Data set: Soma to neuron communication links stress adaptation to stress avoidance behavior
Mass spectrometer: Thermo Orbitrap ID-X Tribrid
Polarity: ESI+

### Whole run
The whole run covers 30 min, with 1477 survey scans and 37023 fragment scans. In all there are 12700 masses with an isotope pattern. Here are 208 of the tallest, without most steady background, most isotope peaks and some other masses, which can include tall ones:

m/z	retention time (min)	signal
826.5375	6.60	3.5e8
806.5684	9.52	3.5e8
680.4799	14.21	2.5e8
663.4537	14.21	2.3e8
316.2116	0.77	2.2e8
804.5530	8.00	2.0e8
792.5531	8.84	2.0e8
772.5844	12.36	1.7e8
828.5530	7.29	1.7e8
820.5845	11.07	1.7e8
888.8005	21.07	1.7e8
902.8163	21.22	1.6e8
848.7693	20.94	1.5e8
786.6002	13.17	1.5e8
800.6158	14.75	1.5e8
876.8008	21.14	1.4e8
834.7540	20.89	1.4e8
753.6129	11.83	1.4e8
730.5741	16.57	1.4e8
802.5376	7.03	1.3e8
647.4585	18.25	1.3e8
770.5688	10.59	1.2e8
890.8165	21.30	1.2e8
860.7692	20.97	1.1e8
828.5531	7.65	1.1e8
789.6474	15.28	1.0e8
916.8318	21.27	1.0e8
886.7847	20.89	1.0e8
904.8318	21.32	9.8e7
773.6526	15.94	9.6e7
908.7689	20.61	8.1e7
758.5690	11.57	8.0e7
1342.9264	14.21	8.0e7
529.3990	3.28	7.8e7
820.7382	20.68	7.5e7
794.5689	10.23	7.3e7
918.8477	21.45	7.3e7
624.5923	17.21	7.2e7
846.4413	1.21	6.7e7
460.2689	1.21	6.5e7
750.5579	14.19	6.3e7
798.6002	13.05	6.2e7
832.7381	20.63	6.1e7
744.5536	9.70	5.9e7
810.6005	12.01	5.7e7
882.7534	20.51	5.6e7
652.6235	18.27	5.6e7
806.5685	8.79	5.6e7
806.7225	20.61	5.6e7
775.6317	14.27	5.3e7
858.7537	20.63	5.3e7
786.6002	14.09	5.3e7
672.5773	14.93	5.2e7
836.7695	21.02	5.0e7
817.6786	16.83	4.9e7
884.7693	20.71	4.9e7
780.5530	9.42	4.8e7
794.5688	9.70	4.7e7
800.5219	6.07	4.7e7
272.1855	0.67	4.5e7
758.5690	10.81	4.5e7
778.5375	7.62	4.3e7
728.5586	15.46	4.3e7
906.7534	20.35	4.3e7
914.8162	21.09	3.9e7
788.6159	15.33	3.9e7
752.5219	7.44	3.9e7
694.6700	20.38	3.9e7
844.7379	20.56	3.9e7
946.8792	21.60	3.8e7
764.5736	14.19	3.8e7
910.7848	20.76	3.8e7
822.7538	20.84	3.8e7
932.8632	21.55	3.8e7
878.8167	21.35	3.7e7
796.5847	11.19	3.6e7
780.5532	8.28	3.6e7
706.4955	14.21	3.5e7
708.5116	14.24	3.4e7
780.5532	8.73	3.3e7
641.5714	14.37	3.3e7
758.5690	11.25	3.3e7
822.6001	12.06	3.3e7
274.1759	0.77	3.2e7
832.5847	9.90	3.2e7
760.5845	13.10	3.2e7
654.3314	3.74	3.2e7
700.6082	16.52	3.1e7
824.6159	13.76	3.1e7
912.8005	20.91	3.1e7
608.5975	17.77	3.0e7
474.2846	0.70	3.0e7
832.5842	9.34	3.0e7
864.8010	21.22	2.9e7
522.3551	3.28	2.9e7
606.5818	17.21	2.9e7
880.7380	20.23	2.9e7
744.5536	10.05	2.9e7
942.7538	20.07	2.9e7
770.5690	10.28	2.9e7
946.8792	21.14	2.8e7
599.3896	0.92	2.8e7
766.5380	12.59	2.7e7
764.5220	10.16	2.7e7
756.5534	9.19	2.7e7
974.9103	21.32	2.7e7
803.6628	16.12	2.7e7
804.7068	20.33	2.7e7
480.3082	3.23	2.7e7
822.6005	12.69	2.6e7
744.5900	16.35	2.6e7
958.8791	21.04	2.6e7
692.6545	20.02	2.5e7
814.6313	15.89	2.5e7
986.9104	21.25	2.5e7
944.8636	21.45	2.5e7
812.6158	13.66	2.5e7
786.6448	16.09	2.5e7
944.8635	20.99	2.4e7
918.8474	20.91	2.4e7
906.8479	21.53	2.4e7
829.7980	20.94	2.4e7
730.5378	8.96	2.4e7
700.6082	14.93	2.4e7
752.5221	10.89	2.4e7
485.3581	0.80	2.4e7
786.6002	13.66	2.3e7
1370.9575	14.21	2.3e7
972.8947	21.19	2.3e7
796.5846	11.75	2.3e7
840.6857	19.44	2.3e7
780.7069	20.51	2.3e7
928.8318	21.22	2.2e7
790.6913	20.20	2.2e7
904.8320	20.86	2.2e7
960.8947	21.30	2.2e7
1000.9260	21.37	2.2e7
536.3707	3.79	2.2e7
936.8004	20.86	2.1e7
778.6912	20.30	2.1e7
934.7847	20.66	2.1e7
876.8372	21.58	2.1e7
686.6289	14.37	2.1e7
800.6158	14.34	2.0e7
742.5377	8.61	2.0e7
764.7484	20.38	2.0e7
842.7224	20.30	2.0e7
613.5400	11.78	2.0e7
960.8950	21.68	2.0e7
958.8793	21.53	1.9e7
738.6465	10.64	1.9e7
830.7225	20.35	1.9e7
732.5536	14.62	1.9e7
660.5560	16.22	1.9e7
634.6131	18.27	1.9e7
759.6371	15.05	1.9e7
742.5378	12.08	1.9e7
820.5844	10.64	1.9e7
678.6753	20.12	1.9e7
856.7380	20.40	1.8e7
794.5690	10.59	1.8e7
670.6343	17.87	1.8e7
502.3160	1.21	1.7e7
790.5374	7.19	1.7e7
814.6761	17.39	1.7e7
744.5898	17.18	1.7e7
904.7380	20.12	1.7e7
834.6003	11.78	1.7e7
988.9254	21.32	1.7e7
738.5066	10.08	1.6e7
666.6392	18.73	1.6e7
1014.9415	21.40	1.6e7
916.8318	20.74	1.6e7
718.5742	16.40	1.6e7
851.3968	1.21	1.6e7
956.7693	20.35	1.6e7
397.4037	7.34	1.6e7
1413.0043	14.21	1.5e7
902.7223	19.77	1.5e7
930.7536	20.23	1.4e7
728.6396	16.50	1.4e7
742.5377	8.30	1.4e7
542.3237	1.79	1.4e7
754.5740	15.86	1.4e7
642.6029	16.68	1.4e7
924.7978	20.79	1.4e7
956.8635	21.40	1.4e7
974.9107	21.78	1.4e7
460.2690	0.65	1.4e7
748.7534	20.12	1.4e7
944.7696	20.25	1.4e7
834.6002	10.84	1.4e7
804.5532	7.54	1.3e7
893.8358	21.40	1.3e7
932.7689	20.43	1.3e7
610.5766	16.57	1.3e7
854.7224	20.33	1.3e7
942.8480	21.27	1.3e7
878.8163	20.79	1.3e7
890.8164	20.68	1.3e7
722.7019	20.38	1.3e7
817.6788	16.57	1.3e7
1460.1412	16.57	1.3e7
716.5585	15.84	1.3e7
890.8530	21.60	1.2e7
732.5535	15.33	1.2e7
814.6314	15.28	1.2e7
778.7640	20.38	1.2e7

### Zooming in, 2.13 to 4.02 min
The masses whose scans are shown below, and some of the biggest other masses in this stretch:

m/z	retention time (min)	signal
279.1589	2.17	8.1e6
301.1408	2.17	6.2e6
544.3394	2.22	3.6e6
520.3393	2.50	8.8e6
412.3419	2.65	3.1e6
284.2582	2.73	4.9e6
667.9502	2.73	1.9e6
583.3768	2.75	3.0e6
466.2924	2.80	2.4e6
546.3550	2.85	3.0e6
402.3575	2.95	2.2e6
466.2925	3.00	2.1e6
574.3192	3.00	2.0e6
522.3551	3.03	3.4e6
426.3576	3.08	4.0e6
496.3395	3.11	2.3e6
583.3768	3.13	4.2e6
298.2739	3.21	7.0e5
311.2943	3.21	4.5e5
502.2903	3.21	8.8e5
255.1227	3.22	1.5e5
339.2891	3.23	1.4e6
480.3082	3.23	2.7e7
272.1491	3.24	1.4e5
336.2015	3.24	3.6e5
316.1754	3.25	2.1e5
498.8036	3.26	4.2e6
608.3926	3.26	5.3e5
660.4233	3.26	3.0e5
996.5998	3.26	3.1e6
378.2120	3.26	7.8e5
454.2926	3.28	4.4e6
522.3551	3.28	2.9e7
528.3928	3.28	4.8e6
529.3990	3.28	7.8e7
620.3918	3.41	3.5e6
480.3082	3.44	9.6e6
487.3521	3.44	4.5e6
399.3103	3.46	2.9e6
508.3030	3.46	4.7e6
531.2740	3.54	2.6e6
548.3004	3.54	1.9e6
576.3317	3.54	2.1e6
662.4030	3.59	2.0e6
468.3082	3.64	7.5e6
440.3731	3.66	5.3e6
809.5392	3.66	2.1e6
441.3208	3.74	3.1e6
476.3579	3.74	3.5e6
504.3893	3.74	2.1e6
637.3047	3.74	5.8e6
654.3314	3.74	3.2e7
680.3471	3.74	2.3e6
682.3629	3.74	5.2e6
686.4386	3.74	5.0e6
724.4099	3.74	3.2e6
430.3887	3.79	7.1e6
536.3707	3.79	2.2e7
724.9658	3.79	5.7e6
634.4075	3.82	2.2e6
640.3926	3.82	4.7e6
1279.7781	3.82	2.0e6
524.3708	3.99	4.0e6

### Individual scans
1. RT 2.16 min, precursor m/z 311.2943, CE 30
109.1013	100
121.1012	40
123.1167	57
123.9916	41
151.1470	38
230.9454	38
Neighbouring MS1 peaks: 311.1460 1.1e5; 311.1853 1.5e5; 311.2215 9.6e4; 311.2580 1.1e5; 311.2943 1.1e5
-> The ion is C20H39O2+. (p = 0.95).
Peak assignments: 109.1013: C8H13+; 121.1012: C9H13+; 123.1167: C9H15+; 151.1470: C11H19+
Ranked candidates for C20H38O2 [M+H]+: CC(CCO)CCC1(C)C(C)CCC2(C)C1CCCC2(C)O: 10%; other: 90%

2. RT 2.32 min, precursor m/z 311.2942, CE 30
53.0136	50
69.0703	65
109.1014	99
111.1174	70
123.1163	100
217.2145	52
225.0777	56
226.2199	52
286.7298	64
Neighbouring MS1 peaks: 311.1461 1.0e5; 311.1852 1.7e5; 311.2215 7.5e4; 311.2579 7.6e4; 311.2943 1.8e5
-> The ion is C20H39O2+. (p = 0.96).
Peak assignments: 69.0703: C5H9+; 109.1014: C8H13+; 111.1174: C8H15+; 123.1163: C9H15+
Ranked candidates for C20H38O2 [M+H]+: CC(CCO)CCC1(C)C(C)CCC2(C)C1CCCC2(C)O: 16%; CCC(C)(O)CCC1C(C)CC(O)C2C(C)(C)CCCC12C: 5%; 2-[(9Z,12Z)-octadeca-9,12-dienoxy]ethanol, CCCCCC=CCC=CCCCCCCCCOCCO: 4%; other: 75%

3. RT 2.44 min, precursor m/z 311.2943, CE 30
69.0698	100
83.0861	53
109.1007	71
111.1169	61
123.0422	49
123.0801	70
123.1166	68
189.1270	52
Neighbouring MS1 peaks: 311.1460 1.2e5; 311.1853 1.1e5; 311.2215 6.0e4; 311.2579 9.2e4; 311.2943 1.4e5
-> The ion is C20H39O2+. (p = 0.93).
Peak assignments: 69.0698: C5H9+; 83.0861: C6H11+; 109.1007: C8H13+; 111.1169: C8H15+; 123.0801: C8H11O+; 123.1166: C9H15+

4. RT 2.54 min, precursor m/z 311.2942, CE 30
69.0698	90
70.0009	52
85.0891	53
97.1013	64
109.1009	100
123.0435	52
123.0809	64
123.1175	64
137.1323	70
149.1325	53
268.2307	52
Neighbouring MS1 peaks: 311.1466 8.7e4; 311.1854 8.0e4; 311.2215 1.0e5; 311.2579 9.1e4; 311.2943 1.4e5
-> The ion is C20H39O2+. (p = 0.94).
Peak assignments: 69.0698: C5H9+; 97.1013: C7H13+; 109.1009: C8H13+; 123.0809: C8H11O+; 123.1175: C9H15+; 137.1323: C10H17+; 149.1325: C11H17+
Ranked candidates for C20H38O2 [M+H]+: CCC(C)(O)CCC1C(C)(O)CCC2C(C)(C)CCCC21C: 13%; CC(CCO)CCC1(C)C(C)CCC2(C)C1CCCC2(C)O: 6%; other: 81%

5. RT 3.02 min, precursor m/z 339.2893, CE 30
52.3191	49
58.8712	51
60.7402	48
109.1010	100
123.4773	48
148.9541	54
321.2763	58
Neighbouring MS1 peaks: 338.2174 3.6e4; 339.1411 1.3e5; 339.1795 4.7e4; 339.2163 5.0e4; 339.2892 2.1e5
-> Best ion formula, uncertain: C21H39O3+. Some main peaks are unassigned, so the spectrum may be mixed. The spectrum may be mixed.

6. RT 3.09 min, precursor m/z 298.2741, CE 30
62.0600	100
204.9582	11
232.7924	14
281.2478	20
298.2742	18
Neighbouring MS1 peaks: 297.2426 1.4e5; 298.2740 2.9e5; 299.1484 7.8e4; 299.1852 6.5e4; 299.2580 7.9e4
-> The ion is C18H36NO2+. (p = 0.98).
Peak assignments: 62.0600: C2H8NO+; 281.2478: C18H33O2+ loss of NH3; 298.2742: C18H36NO2+ (precursor)

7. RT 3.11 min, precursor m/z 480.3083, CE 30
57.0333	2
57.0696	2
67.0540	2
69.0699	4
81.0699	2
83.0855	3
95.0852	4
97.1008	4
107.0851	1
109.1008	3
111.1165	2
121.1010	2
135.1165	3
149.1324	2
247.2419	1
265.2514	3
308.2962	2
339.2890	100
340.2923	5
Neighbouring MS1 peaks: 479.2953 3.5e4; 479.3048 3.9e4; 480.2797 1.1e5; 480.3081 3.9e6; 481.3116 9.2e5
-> lysophosphatidylethanolamine; LPE 18:1; C23H46NO7P; [M+H]+. The chain is known only by its carbons and double bonds.
Peak assignments: 339.2890: C21H39O3+

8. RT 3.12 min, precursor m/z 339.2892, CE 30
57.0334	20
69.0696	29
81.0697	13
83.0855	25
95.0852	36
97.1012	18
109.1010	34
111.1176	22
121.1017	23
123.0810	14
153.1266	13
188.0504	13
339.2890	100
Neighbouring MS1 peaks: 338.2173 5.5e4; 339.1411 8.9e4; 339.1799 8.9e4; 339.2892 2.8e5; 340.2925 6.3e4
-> Elutes with scan 7, which has this ion among its fragments, so it may be a piece broken off in the ion source. From this scan alone: The ion is C21H39O3+. (p = 1.00).
Peak assignments: 57.0334: C3H5O+; 69.0696: C5H9+; 81.0697: C6H9+; 83.0855: C6H11+; 95.0852: C7H11+; 97.1012: C7H13+; 109.1010: C8H13+; 111.1176: C8H15+; 121.1017: C9H13+; 123.0810: C8H11O+; 153.1266: C10H17O+; 339.2890: C21H39O3+ (precursor)

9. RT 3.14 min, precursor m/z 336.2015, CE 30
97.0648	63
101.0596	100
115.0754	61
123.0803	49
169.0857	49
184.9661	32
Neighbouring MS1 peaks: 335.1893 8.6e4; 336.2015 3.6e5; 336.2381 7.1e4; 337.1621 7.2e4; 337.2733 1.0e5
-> Best ion formula, uncertain: C15H30NO7+. (p = 0.53).
Peak assignments: 97.0648: C6H9O+; 101.0596: C5H9O2+; 115.0754: C6H11O2+; 123.0803: C8H11O+; 169.0857: C9H13O3+

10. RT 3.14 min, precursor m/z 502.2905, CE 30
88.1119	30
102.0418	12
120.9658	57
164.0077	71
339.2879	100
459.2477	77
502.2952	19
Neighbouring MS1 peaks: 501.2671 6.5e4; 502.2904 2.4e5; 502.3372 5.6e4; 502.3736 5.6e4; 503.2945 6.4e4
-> Elutes with scan 7, and the two masses fit one molecule, C23H46NO7P, as [M+H]+ there and [M+Na]+ here. That would make the ion C23H46NNaO7P+.
Peak assignments: 88.1119: C5H14N+; 164.0077: C2H8NNaO4P+; 339.2879: C21H39O3+; 459.2477: C21H41NaO7P+ loss of C2H5N; 502.2952: C23H46NNaO7P+ (precursor)

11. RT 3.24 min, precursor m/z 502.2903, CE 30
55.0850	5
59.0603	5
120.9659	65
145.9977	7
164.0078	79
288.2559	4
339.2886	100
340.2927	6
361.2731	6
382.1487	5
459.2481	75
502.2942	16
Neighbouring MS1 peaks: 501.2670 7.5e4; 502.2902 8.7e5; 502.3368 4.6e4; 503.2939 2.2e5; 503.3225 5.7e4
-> Appears at about the same time as scan 7, and together they fit one molecule, C23H46NO7P, as [M+H]+ there and [M+Na]+ here. That would make the ion C23H46NNaO7P+.
Peak assignments: 145.9977: C2H6NNaO3P+; 164.0078: C2H8NNaO4P+; 339.2886: C21H39O3+; 459.2481: C21H41NaO7P+ loss of C2H5N; 502.2942: C23H46NNaO7P+ (precursor)

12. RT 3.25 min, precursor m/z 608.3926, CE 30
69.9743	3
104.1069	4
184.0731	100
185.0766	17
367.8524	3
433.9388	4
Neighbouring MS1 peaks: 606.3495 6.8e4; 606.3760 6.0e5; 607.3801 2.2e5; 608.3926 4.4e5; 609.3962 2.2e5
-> C30H59NO9P+; most likely C30H58NO9P as [M+H]+. No structure assigned. (p = 0.84). Class: Glycerophospholipids.
Peak assignments: 104.1069: C5H14NO+; 184.0731: C5H15NO4P+

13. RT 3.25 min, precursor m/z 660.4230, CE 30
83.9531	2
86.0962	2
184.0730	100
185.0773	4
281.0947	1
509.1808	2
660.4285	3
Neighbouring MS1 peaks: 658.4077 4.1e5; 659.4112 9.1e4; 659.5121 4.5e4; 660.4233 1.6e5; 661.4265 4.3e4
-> Tentatively the lipid PS 28:1 (C34H64NO10P, [M+H-H2O]+). A better scan would help confirm this. (p = 0.66).
Peak assignments: 184.0730: C5H15NO4P+; 660.4285: C34H63NO9P+ (precursor)

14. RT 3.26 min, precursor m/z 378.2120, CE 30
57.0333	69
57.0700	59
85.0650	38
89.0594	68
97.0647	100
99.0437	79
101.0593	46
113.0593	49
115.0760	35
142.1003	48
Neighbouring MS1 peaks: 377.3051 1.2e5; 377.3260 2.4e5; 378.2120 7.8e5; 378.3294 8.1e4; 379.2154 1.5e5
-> The ion is C17H32NO8+. (p = 0.98).
Peak assignments: 57.0333: C3H5O+; 57.0700: C4H9+; 85.0650: C5H9O+; 89.0594: C4H9O2+; 97.0647: C6H9O+; 99.0437: C5H7O2+; 101.0593: C5H9O2+; 113.0593: C6H9O2+; 115.0760: C6H11O2+

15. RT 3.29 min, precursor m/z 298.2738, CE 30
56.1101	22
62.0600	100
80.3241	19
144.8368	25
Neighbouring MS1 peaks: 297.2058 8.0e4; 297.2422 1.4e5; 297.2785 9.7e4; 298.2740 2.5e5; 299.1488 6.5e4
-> The ion is C18H36NO2+. A better scan would help confirm this. (p = 0.95).
Peak assignments: 62.0600: C2H8NO+

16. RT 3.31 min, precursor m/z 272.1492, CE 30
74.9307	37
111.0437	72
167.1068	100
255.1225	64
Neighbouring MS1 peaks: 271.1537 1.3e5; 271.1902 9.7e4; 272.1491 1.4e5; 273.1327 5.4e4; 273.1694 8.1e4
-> The ion is C13H22NO5+. (p = 0.93).
Peak assignments: 111.0437: C6H7O2+; 167.1068: C10H15O2+; 255.1225: C13H19O5+ loss of NH3

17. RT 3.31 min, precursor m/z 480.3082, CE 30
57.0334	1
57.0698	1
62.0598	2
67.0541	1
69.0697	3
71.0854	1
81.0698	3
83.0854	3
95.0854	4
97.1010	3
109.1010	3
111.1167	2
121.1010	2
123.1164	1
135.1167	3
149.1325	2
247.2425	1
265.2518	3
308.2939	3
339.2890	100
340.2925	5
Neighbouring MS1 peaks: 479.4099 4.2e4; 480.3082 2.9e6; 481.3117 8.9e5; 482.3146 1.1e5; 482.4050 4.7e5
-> [M+H]+ of LPE 18:1, C23H46NO7P (rule-based lipid annotation).
Peak assignments: 95.0854: C7H11+; 339.2890: C21H39O3+

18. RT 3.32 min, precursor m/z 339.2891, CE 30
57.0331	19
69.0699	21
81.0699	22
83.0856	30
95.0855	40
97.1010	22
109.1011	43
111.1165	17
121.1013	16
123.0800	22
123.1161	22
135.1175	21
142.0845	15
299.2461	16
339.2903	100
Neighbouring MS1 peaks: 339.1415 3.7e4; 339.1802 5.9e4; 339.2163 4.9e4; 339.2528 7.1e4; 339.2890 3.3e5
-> This mass peaks at the same time as that of scan 7, which has this ion among its fragments, so it may be a piece broken off in the ion source. Without that clue: The ion is C21H39O3+. Possibly formed in the source. (p = 1.00).
Peak assignments: 57.0331: C3H5O+; 69.0699: C5H9+; 81.0699: C6H9+; 83.0856: C6H11+; 95.0855: C7H11+; 97.1010: C7H13+; 109.1011: C8H13+; 111.1165: C8H15+; 121.1013: C9H13+; 123.0800: C8H11O+; 123.1161: C9H15+; 135.1175: C10H15+; 339.2903: C21H39O3+ (precursor)

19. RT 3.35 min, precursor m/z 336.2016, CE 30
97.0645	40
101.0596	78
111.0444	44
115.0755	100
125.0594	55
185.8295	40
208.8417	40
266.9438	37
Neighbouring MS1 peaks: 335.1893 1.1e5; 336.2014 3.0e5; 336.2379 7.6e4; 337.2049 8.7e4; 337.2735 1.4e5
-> C15H30NO7+; most likely C15H26O7 as [M+NH4]+. No structure assigned. A better scan would help confirm this. (p = 0.70).
Peak assignments: 97.0645: C6H9O+; 101.0596: C5H9O2+; 111.0444: C6H7O2+; 115.0755: C6H11O2+; 125.0594: C7H9O2+

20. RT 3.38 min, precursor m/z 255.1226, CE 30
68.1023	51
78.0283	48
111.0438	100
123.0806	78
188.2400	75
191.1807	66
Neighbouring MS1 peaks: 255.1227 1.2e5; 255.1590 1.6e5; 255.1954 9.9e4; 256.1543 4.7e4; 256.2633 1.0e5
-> Best ion formula, uncertain: C13H19O5+. A better scan would help confirm this. Some main peaks are unassigned, so the spectrum may be mixed. The spectrum may be mixed.

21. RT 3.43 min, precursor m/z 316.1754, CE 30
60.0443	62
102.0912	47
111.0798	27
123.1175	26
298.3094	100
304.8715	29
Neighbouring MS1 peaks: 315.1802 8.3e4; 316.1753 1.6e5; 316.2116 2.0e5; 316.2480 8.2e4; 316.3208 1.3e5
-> The ion is C15H26NO6+. A better scan would help confirm this. (p = 0.91) The spectrum may be mixed.
Peak assignments: 60.0443: C2H6NO+; 102.0912: C5H12NO+; 111.0798: C7H11O+; 123.1175: C9H15+

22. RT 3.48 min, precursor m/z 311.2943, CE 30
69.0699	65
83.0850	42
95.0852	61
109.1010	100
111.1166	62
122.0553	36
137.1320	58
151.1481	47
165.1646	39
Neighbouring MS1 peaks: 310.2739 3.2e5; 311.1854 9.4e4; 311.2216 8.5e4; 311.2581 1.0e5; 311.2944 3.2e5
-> The ion is C20H39O2+. (p = 1.00).
Peak assignments: 69.0699: C5H9+; 83.0850: C6H11+; 95.0852: C7H11+; 109.1010: C8H13+; 111.1166: C8H15+; 137.1320: C10H17+; 151.1481: C11H19+

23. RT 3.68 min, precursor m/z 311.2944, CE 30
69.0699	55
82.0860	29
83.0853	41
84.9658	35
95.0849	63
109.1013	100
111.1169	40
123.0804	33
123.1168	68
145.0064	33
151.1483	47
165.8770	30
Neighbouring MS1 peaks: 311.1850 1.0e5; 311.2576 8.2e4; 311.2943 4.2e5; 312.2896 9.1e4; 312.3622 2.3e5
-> The ion is C20H39O2+. (p = 1.00).
Peak assignments: 69.0699: C5H9+; 83.0853: C6H11+; 95.0849: C7H11+; 109.1013: C8H13+; 111.1169: C8H15+; 123.0804: C8H11O+; 123.1168: C9H15+; 151.1483: C11H19+

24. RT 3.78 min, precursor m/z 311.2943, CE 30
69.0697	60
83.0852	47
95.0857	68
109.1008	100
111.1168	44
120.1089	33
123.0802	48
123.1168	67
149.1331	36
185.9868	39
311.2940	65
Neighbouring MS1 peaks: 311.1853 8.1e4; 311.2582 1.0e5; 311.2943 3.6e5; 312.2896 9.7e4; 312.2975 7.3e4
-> The ion is C20H39O2+. (p = 0.99).
Peak assignments: 69.0697: C5H9+; 83.0852: C6H11+; 95.0857: C7H11+; 109.1008: C8H13+; 111.1168: C8H15+; 123.0802: C8H11O+; 123.1168: C9H15+; 149.1331: C11H17+; 311.2940: C20H39O2+ (precursor)

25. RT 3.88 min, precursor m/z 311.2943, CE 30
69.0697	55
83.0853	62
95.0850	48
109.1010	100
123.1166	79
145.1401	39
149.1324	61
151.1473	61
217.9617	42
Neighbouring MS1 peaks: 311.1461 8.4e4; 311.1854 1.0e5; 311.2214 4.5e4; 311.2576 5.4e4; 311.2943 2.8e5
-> The ion is C20H39O2+. (p = 1.00).
Peak assignments: 69.0697: C5H9+; 83.0853: C6H11+; 95.0850: C7H11+; 109.1010: C8H13+; 123.1166: C9H15+; 149.1324: C11H17+; 151.1473: C11H19+

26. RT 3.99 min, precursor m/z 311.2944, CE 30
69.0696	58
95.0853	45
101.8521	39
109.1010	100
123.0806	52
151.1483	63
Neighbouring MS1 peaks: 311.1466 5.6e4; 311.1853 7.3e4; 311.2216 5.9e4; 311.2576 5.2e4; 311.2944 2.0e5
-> Best ion formula, uncertain: C20H39O2+. (p = 0.69) The spectrum may be mixed.
Peak assignments: 69.0696: C5H9+; 95.0853: C7H11+; 109.1010: C8H13+; 123.0806: C8H11O+; 151.1483: C11H19+

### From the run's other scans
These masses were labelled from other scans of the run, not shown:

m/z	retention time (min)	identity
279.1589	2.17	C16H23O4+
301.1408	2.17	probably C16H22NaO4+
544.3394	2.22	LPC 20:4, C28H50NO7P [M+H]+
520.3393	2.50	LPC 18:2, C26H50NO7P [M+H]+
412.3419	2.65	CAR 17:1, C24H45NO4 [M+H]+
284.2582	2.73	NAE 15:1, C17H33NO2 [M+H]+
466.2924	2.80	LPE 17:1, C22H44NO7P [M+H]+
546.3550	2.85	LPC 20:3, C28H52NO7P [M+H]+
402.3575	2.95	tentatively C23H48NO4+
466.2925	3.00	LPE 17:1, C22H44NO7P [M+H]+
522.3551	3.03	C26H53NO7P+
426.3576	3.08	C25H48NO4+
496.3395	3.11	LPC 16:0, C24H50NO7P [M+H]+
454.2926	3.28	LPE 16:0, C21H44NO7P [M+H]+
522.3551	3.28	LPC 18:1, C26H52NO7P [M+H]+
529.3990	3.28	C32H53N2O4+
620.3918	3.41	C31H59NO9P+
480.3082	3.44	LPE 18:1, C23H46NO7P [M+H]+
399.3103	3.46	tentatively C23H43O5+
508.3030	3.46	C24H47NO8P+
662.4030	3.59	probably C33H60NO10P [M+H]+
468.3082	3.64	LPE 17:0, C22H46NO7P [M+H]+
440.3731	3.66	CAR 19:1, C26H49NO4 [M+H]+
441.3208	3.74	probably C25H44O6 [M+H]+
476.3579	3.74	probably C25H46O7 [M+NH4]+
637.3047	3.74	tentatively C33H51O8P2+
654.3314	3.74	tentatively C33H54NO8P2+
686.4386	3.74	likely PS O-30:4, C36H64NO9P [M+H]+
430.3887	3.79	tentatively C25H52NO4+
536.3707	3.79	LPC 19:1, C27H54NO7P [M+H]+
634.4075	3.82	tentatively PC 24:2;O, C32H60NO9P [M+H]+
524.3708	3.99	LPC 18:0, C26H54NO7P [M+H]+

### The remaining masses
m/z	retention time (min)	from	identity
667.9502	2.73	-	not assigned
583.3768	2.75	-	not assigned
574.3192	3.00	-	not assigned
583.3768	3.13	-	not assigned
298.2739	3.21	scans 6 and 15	C18H36NO2+
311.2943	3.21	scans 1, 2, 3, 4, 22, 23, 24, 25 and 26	C20H39O2+
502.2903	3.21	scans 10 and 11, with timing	probably [M+Na]+ of the molecule that gives 480.3082 (LPE 18:1)
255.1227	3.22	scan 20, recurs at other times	tentatively C13H19O5+ (the spectrum may be mixed) (perhaps background, or a peak's tail)
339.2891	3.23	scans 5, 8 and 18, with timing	C21H39O3+, probably an in-source fragment of the molecule that gives 480.3082 (LPE 18:1)
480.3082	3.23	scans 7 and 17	LPE 18:1, C23H46NO7P [M+H]+
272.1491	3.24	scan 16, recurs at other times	C13H22NO5+ (perhaps background, or a peak's tail)
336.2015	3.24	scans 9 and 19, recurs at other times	probably C15H26O7 [M+NH4]+ (perhaps background, or a peak's tail)
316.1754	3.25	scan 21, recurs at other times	probably C15H26NO6+ (the spectrum may be mixed) (perhaps background, or a peak's tail)
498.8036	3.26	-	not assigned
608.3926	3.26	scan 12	probably C30H58NO9P [M+H]+
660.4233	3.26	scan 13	tentatively PS 28:1, C34H64NO10P [M+H-H2O]+
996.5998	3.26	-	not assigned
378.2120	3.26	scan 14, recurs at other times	C17H32NO8+ (perhaps background, or a peak's tail)
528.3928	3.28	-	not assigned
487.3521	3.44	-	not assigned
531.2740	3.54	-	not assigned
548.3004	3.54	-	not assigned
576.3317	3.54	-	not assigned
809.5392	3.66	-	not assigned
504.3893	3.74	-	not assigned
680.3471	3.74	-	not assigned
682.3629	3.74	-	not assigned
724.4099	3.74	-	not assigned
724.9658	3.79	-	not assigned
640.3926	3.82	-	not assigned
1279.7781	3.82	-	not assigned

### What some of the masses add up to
- At 3.23 min, 3 masses probably come from one molecule, LPE 18:1 (C23H46NO7P): 480.3082 [M+H]+, 502.2903 [M+Na]+ and 339.2891 fragment.